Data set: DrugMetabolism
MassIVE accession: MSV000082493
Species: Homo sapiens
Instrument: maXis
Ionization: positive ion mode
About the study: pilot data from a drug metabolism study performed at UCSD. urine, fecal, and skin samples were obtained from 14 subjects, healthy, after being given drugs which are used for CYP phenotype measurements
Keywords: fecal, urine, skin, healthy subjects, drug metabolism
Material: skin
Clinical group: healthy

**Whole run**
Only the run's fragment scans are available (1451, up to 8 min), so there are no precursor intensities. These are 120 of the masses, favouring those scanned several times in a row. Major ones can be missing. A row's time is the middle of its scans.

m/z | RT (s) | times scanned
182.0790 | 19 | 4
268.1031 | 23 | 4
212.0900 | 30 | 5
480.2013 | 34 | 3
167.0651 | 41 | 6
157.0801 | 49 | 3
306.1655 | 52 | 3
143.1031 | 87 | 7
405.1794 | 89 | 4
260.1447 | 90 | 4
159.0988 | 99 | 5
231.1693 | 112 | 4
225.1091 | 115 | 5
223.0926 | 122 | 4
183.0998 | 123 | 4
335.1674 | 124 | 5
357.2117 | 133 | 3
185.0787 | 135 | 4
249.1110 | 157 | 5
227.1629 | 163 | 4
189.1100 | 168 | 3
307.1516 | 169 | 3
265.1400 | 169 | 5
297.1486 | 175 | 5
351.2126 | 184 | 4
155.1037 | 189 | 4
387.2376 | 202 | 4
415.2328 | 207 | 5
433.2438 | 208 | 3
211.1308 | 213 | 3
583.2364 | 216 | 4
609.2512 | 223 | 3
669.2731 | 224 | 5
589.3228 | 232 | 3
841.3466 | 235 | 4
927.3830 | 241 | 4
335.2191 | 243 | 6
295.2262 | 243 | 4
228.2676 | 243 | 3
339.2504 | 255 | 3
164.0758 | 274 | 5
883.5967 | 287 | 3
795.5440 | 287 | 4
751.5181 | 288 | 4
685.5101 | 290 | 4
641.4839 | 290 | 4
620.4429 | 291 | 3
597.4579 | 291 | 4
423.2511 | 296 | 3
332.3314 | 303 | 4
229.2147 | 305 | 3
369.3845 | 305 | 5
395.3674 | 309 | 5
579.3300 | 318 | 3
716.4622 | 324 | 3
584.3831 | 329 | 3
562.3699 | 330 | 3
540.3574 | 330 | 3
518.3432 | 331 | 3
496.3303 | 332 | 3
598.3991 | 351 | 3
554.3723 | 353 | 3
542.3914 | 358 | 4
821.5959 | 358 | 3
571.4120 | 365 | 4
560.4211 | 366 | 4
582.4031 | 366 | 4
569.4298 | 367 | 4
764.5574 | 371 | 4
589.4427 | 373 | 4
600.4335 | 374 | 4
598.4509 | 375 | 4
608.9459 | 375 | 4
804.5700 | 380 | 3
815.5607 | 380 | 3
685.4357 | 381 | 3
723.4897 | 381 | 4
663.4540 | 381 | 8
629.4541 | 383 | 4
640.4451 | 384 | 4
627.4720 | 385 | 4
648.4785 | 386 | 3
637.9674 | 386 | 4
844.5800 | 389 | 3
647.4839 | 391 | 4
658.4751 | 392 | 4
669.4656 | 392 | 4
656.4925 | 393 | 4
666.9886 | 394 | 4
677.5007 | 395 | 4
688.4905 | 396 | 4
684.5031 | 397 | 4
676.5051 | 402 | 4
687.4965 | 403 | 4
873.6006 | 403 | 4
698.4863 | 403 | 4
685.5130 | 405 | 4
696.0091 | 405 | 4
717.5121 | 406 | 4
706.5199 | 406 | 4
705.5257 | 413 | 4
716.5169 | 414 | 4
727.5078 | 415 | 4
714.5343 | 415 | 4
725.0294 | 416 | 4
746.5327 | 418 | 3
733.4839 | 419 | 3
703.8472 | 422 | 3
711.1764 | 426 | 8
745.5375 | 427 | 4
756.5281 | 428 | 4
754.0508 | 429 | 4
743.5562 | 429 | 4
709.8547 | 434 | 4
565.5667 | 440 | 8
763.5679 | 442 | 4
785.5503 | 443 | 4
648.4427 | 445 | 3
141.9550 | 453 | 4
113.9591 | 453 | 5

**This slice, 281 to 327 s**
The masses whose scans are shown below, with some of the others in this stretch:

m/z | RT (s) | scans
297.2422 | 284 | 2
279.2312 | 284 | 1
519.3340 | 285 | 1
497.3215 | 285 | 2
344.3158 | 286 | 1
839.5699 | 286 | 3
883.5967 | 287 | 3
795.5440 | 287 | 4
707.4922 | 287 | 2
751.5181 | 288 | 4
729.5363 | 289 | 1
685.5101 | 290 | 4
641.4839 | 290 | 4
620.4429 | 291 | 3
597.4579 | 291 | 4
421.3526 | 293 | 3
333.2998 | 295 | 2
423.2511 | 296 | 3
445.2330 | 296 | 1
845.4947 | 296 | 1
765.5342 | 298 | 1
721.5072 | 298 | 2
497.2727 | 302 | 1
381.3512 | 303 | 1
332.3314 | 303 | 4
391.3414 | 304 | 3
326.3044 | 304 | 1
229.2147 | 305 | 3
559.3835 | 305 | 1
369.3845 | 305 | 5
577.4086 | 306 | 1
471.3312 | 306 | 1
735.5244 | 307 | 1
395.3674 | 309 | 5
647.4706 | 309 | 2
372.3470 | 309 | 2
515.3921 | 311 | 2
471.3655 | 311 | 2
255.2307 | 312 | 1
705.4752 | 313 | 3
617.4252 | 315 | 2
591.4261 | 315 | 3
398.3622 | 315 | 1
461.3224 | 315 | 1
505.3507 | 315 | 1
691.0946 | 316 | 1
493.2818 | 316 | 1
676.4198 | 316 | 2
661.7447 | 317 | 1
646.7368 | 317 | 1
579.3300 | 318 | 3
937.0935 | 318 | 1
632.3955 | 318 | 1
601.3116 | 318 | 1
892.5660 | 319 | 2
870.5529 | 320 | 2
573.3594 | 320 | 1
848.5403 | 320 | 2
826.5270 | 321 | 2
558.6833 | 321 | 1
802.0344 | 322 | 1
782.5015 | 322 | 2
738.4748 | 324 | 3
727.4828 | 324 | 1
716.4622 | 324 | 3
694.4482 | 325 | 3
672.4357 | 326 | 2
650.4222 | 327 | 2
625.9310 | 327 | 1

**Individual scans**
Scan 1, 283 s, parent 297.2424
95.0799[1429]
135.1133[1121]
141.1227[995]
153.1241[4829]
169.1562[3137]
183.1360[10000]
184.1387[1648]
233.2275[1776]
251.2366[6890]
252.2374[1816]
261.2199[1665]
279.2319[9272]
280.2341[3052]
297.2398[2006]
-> Likely formula C18H32O3 ([M+H]+, ion C18H33O3+).
Fragment ions: 297.2398: precursor | 279.2319: C18H31O2+ (loss of H2O) | 261.2199: C18H29O+ (loss of 2 H2O) | 251.2366: C17H31O+ (loss of CH2O2) | 233.2275: C17H29+ (loss of CH2O2 + H2O) | 183.1360: C11H19O2+ (loss of C7H14O) | 169.1562: C11H21O+ (loss of C7H12O2)

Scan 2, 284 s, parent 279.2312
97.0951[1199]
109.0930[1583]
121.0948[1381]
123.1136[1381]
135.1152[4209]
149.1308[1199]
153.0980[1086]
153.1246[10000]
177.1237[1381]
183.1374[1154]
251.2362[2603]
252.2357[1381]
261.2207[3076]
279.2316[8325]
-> Elutes with scan 1, and together they fit one molecule, C18H32O3, as [M+H]+ there and [M+H-H2O]+ here. The ion is then C18H31O2+.

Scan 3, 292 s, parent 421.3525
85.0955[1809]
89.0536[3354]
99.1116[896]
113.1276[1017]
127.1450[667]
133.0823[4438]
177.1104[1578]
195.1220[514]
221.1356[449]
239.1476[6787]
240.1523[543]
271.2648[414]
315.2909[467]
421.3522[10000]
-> Composition C23H49O6+; not identified further. This scan alone may not settle the call.

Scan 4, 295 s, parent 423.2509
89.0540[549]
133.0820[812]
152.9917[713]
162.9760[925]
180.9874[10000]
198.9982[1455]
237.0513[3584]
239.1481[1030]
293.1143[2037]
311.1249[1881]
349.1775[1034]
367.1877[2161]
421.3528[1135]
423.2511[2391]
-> [M+H]+ of C20H39O7P, probably dibutyl 2-dibutoxyphosphorylbutanedioate, CCCCOC(=O)CC(C(=O)OCCCC)P(=O)(OCCCC)OCCCC.
Structure candidates for C20H39O7P [M+H]+, most likely first: dibutyl 2-dibutoxyphosphorylbutanedioate, CCCCOC(=O)CC(C(=O)OCCCC)P(=O)(OCCCC)OCCCC (76%) | other (24%)
Fragment ions: 423.2511: precursor | 367.1877: C16H32O7P+ (loss of C4H8) | 349.1775: C16H30O6P+ (loss of C4H10O) | 311.1249: C12H24O7P+ (loss of C8H16) | 293.1143: C12H22O6P+ (loss of C8H18O) | 237.0513: C8H14O6P+ (loss of C12H26O) | 198.9982: C4H8O7P+ | 180.9874: C4H6O6P+

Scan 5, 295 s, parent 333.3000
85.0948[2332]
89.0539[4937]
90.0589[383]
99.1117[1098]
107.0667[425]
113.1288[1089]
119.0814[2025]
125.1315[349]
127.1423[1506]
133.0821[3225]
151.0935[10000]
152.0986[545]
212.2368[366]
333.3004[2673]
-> Tentative composition C19H41O4+. This scan alone may not settle the call. Much of the strong signal is not assigned to this ion.

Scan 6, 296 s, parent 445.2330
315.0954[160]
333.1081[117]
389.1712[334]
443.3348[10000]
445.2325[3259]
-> Comes out with scan 4, and together they fit one molecule, C20H39O7P, as [M+H]+ there and [M+Na]+ here. That would make the ion C20H39NaO7P+.

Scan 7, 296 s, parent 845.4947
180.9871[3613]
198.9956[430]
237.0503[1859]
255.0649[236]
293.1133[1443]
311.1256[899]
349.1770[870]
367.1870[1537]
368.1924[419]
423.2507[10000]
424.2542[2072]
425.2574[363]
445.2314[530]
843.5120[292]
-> Comes out with scan 4, and together they fit one molecule, C20H39O7P, as [M+H]+ there and [2M+H]+ here. The ion is then C40H79O14P2+.
Fragment ions: 237.0503: C8H14O6P+ | 180.9871: C4H6O6P+

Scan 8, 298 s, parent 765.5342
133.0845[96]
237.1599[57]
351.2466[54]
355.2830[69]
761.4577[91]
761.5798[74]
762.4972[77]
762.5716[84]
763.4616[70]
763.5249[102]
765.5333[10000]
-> Tentative composition C42H79NaO8P+. This ion alone may not settle the call.

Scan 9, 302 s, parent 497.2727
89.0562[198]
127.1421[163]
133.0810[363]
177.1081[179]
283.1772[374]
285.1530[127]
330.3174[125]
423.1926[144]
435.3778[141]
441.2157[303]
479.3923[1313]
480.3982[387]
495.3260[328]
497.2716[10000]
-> Composition C24H42NaO9+; not identified further. This ion alone may not settle the call.

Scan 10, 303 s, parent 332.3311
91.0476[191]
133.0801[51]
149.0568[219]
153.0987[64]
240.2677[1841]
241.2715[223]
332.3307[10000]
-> [M]+ of C23H42N: Benzyl-dimethyl-tetradecylammonium, CCCCCCCCCCCCCC[N+](C)(C)Cc1ccccc1, or an isomer much like it. Likely class: Benzene and substituted derivatives.
Fragment ions: 332.3307: precursor | 240.2677: C16H34N+ (loss of C7H8)

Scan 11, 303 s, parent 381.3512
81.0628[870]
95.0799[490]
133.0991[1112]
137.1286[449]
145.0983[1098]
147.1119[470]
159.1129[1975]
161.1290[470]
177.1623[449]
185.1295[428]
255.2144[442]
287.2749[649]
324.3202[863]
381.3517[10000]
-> Tentative composition C28H45+.

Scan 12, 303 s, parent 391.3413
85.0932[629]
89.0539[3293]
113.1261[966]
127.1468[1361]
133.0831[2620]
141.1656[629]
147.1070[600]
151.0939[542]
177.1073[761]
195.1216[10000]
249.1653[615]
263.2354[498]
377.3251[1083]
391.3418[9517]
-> Likely formula C22H46O5 ([M+H]+, ion C22H47O5+). Likely class: Organooxygen compounds.
Structure candidates for C22H46O5 [M+H]+, most likely first: 2-[2-[2-(2-tetradecoxyethoxy)ethoxy]ethoxy]ethanol, CCCCCCCCCCCCCCOCCOCCOCCOCCO (38%) | 2-[2-[2-(2-tetradecan-6-yloxyethoxy)ethoxy]ethoxy]ethanol, CCCCCCCCC(CCCCC)OCCOCCOCCOCCO (8%) | 2-[2-[2-(2-tetradecan-7-yloxyethoxy)ethoxy]ethoxy]ethanol, CCCCCCCC(CCCCCC)OCCOCCOCCOCCO (6%) | other (48%)
Fragment ions: 391.3418: precursor | 377.3251: C21H45O5+ (loss of CH2) | 195.1216: C8H19O5+ (loss of C14H28) | 127.1468: C9H19+

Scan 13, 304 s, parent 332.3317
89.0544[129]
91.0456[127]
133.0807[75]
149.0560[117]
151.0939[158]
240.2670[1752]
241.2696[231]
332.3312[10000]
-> [M]+ of C23H42N: Benzyl-dimethyl-tetradecylammonium, CCCCCCCCCCCCCC[N+](C)(C)Cc1ccccc1, or an isomer much like it. Likely class: Benzene and substituted derivatives.
Fragment ions: 332.3312: precursor | 240.2670: C16H34N+ (loss of C7H8)

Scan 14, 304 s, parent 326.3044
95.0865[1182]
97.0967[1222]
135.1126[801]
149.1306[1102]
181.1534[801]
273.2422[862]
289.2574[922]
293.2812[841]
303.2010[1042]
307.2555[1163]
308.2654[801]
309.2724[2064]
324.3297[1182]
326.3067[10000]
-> Tentative composition C20H40NO2+.

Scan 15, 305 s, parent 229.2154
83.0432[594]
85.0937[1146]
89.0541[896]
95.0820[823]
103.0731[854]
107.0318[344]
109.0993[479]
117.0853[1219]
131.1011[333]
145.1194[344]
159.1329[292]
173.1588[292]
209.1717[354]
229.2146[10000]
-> Composition C14H29O2+; not identified further. This scan alone may not settle the call.

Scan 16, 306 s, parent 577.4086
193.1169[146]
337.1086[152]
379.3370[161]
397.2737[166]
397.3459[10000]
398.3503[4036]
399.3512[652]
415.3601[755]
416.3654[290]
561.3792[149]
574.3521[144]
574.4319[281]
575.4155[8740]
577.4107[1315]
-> Tentative composition C34H57O7+. This scan alone may not settle the call.
Structure candidates for C34H56O7 [M+H]+, most likely first: CC1CCC2(CC3CC4C5CCC6CC(OC7OC(CO)C(O)C(O)C7O)CCC6(C)C5CCC4(C)C3C2C)OC1 (16%) | CC(C)C(C)CCC(C)C1CCC2C3CC=C4CC(OC5OC(CO)C(O)C(O)C5O)CCC4(C)C3C(=O)CC12C (10%) | other (74%)
Fragment ions: 577.4107: precursor | 397.3459: C28H45O+ (loss of C6H12O6)

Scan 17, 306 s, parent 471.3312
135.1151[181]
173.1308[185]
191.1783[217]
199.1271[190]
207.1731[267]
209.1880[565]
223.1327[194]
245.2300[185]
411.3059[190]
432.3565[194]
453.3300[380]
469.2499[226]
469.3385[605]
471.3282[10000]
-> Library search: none. No confident formula. Losses from the precursor: C2H4O2 to 411.3059.

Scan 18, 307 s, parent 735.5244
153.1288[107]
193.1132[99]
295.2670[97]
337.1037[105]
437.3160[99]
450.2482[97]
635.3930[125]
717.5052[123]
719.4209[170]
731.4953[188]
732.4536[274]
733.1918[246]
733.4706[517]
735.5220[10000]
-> Tentative composition C37H76NaO12+. This ion alone may not settle the call.

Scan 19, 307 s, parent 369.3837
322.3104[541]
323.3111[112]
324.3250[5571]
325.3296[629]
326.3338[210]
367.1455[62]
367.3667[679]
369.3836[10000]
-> Tentatively Stearamidopropyl dimethylamine, CCCCCCCCCCCCCCCCCC(=O)NCCCN(C)C or a related isomer (C23H48N2O, [M+H]+). Likely class: Fatty Acyls.
Fragment ions: 369.3836: precursor | 324.3250: C21H42NO+ (loss of C2H7N)

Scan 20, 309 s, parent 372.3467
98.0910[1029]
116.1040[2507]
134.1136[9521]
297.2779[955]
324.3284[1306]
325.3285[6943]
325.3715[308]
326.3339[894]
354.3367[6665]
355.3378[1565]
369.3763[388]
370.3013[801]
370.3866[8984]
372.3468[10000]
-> Likely formula C22H45NO3 ([M+H]+, ion C22H46NO3+). Much of the strong signal is not assigned to this ion.

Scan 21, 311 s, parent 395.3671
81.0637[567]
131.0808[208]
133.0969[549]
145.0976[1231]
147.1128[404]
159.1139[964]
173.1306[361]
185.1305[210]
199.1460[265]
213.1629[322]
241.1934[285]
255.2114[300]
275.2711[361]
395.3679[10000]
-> Tentative composition C29H47+.

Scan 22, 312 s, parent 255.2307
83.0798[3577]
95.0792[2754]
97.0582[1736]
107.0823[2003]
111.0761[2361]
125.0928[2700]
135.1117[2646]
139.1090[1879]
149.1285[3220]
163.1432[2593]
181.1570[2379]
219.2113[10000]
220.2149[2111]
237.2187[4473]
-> Composition C16H31O2+; not identified further. Much of the strong signal is not assigned to this ion.

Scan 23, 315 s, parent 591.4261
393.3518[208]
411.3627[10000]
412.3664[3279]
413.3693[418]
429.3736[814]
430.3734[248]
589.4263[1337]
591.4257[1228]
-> Likely formula C35H58O7 ([M+H]+, ion C35H59O7+).
Structure candidates for C35H58O7 [M+H]+, most likely first: CCC(CCC(C)C1CCC2C3C(=O)C=C4CC(OC5OC(CO)C(O)C(O)C5O)CCC4(C)C3CCC12C)C(C)C (47%) | other (53%)
Fragment ions: 591.4257: precursor | 429.3736: C29H49O2+ (loss of C6H10O5) | 411.3627: C29H47O+ (loss of C6H12O6)

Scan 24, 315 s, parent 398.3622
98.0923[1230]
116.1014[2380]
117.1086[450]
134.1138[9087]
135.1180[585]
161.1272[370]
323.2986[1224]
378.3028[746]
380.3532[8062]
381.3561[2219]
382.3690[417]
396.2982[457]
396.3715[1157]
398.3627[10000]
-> Tentative composition C24H48NO3+. This scan alone may not settle the call.

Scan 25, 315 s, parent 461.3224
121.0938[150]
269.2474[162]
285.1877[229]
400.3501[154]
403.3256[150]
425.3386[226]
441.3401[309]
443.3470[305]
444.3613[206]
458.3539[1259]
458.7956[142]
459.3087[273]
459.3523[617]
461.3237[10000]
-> Tentative composition C28H45O5+. This scan alone may not settle the call.

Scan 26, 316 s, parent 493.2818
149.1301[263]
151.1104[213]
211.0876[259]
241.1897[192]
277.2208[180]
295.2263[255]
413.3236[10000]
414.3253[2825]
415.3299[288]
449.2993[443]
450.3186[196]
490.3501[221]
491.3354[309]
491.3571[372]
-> Likely formula C22H46O8S ([M+Na]+, ion C22H46NaO8S+). Likely class: Organic sulfuric acids and derivatives.
Structure candidates for C22H46O8S [M+Na]+, most likely first: CCCCCCCCCCCCCCOCCOCCOCCOCCOS(=O)(=O)O (51%) | other (49%)
Fragment ions: 413.3236: C22H46NaO5+ (loss of SO3)

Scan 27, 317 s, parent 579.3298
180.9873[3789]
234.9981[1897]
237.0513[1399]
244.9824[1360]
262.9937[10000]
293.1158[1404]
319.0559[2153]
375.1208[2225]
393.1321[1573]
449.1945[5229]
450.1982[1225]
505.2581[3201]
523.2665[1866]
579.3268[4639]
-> Tentative composition C28H52O10P+.
Fragment ions: 579.3268: precursor | 523.2665: C24H44O10P+ (loss of C4H8) | 505.2581: C24H42O9P+ (loss of C4H10O) | 449.1945: C20H34O9P+ (loss of C8H18O) | 393.1321: C16H26O9P+ (loss of C12H26O) | 244.9824: C8H6O7P+ | 234.9981: C7H8O7P+ | 180.9873: C4H6O6P+

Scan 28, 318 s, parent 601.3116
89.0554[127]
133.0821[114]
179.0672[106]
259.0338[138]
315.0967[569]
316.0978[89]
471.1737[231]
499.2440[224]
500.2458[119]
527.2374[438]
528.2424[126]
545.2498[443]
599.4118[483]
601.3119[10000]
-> Likely formula C28H51O10P ([M+Na]+, ion C28H51NaO10P+). This scan alone may not settle the call.
Fragment ions: 601.3119: precursor | 545.2498: C24H43NaO10P+ (loss of C4H8) | 527.2374: C24H41NaO9P+ (loss of C4H10O) | 471.1737: C20H33NaO9P+ (loss of C8H18O) | 179.0672: C8H12NaO3+

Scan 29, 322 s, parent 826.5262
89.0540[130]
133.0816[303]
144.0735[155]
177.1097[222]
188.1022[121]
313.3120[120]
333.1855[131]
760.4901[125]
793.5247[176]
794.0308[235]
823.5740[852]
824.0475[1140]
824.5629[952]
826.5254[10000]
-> Tentative composition C46H78NNaO8P+. This ion alone may not settle the call.

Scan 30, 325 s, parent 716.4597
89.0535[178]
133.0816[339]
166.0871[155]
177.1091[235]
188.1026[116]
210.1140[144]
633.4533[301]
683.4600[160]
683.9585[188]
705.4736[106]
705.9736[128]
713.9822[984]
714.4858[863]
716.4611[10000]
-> Tentative composition C34H70NO12S+. This scan alone may not settle the call.

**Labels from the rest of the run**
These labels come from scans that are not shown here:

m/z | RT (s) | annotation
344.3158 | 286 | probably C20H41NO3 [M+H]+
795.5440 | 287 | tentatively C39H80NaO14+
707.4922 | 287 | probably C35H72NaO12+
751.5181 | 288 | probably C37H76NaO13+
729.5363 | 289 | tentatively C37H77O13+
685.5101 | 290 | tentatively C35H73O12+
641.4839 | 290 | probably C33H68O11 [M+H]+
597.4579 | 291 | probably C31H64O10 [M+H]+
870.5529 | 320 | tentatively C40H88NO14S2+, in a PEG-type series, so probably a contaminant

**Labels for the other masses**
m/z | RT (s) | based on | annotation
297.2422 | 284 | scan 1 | probably C18H32O3 [M+H]+
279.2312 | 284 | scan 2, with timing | probably [M+H-H2O]+ of the molecule that gives 297.2422 (C18H32O3)
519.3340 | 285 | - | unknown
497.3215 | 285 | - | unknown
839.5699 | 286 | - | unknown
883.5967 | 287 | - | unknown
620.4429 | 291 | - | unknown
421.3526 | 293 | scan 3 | probably C23H49O6+
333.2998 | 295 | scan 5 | tentatively C19H41O4+ (the spectrum may be mixed)
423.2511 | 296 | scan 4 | likely dibutyl 2-dibutoxyphosphorylbutanedioate, C20H39O7P [M+H]+, usually a lab contaminant
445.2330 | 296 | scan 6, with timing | probably [M+Na]+ of the molecule that gives 423.2511 (likely dibutyl 2-dibutoxyphosphorylbutanedioate), usually a lab contaminant
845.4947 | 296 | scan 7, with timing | probably [2M+H]+ of the molecule that gives 423.2511 (likely dibutyl 2-dibutoxyphosphorylbutanedioate), usually a lab contaminant
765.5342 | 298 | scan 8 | tentatively C42H79NaO8P+
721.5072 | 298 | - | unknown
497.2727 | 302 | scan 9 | probably C24H42NaO9+
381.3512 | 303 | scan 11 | tentatively C28H45+
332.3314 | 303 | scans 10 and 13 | Benzyl-dimethyl-tetradecylammonium or an isomer, C23H42N [M]+, usually a lab contaminant
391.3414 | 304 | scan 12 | probably C22H46O5 [M+H]+
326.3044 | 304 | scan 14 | tentatively C20H40NO2+
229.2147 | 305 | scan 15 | probably C14H29O2+
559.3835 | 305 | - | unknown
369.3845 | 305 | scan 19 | tentatively Stearamidopropyl dimethylamine or an isomer, C23H48N2O [M+H]+, usually a lab contaminant
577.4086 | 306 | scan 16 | tentatively C34H57O7+
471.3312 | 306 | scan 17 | unknown
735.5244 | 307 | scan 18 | tentatively C37H76NaO12+
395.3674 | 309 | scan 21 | tentatively C29H47+
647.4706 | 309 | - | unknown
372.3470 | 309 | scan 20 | probably C22H45NO3 [M+H]+ (the spectrum may be mixed)
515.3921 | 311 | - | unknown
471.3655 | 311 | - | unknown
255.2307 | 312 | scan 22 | probably C16H31O2+ (the spectrum may be mixed)
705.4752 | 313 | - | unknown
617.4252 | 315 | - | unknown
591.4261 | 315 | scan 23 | probably C35H58O7 [M+H]+
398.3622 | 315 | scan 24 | tentatively C24H48NO3+
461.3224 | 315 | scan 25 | tentatively C28H45O5+
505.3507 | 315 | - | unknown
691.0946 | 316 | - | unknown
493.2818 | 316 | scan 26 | probably C22H46O8S [M+Na]+
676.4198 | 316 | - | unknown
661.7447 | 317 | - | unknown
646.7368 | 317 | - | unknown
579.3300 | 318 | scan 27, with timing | probably [M+H]+ of the molecule that gives 601.3116 (C28H51O10P)
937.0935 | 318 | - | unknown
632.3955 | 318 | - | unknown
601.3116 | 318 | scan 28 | probably C28H51O10P [M+Na]+
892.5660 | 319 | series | likely an ethoxylated polymer, in a series with steps of C2H4O
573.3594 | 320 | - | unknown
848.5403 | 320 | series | likely an ethoxylated polymer, in a series with steps of C2H4O
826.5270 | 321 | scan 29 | tentatively C46H78NNaO8P+, in a PEG-type series, so probably a contaminant
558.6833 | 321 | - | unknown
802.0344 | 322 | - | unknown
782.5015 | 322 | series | likely an ethoxylated polymer, in a series with steps of C2H4O
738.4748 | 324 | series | likely an ethoxylated polymer, in a series with steps of C2H4O
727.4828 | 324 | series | likely an ethoxylated polymer, in a series with steps of C2H4O
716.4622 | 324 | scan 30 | tentatively C34H70NO12S+, in a PEG-type series, so probably a contaminant
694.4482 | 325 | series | likely an ethoxylated polymer, in a series with steps of C2H4O
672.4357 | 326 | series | likely an ethoxylated polymer, in a series with steps of C2H4O
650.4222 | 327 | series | likely an ethoxylated polymer, in a series with steps of C2H4O
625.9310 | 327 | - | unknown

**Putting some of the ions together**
- At 284 s, 2 masses probably come from one molecule, C18H32O3: 297.2422 [M+H]+ and 279.2312 [M+H-H2O]+.
- At 296 s, 3 masses probably come from one molecule, likely dibutyl 2-dibutoxyphosphorylbutanedioate (C20H39O7P), usually a lab contaminant: 423.2511 [M+H]+, 445.2330 [M+Na]+ and 845.4947 [2M+H]+.
- At 318 s, 2 masses probably come from one molecule, C28H51O10P: 601.3116 [M+Na]+ and 579.3300 [M+H]+.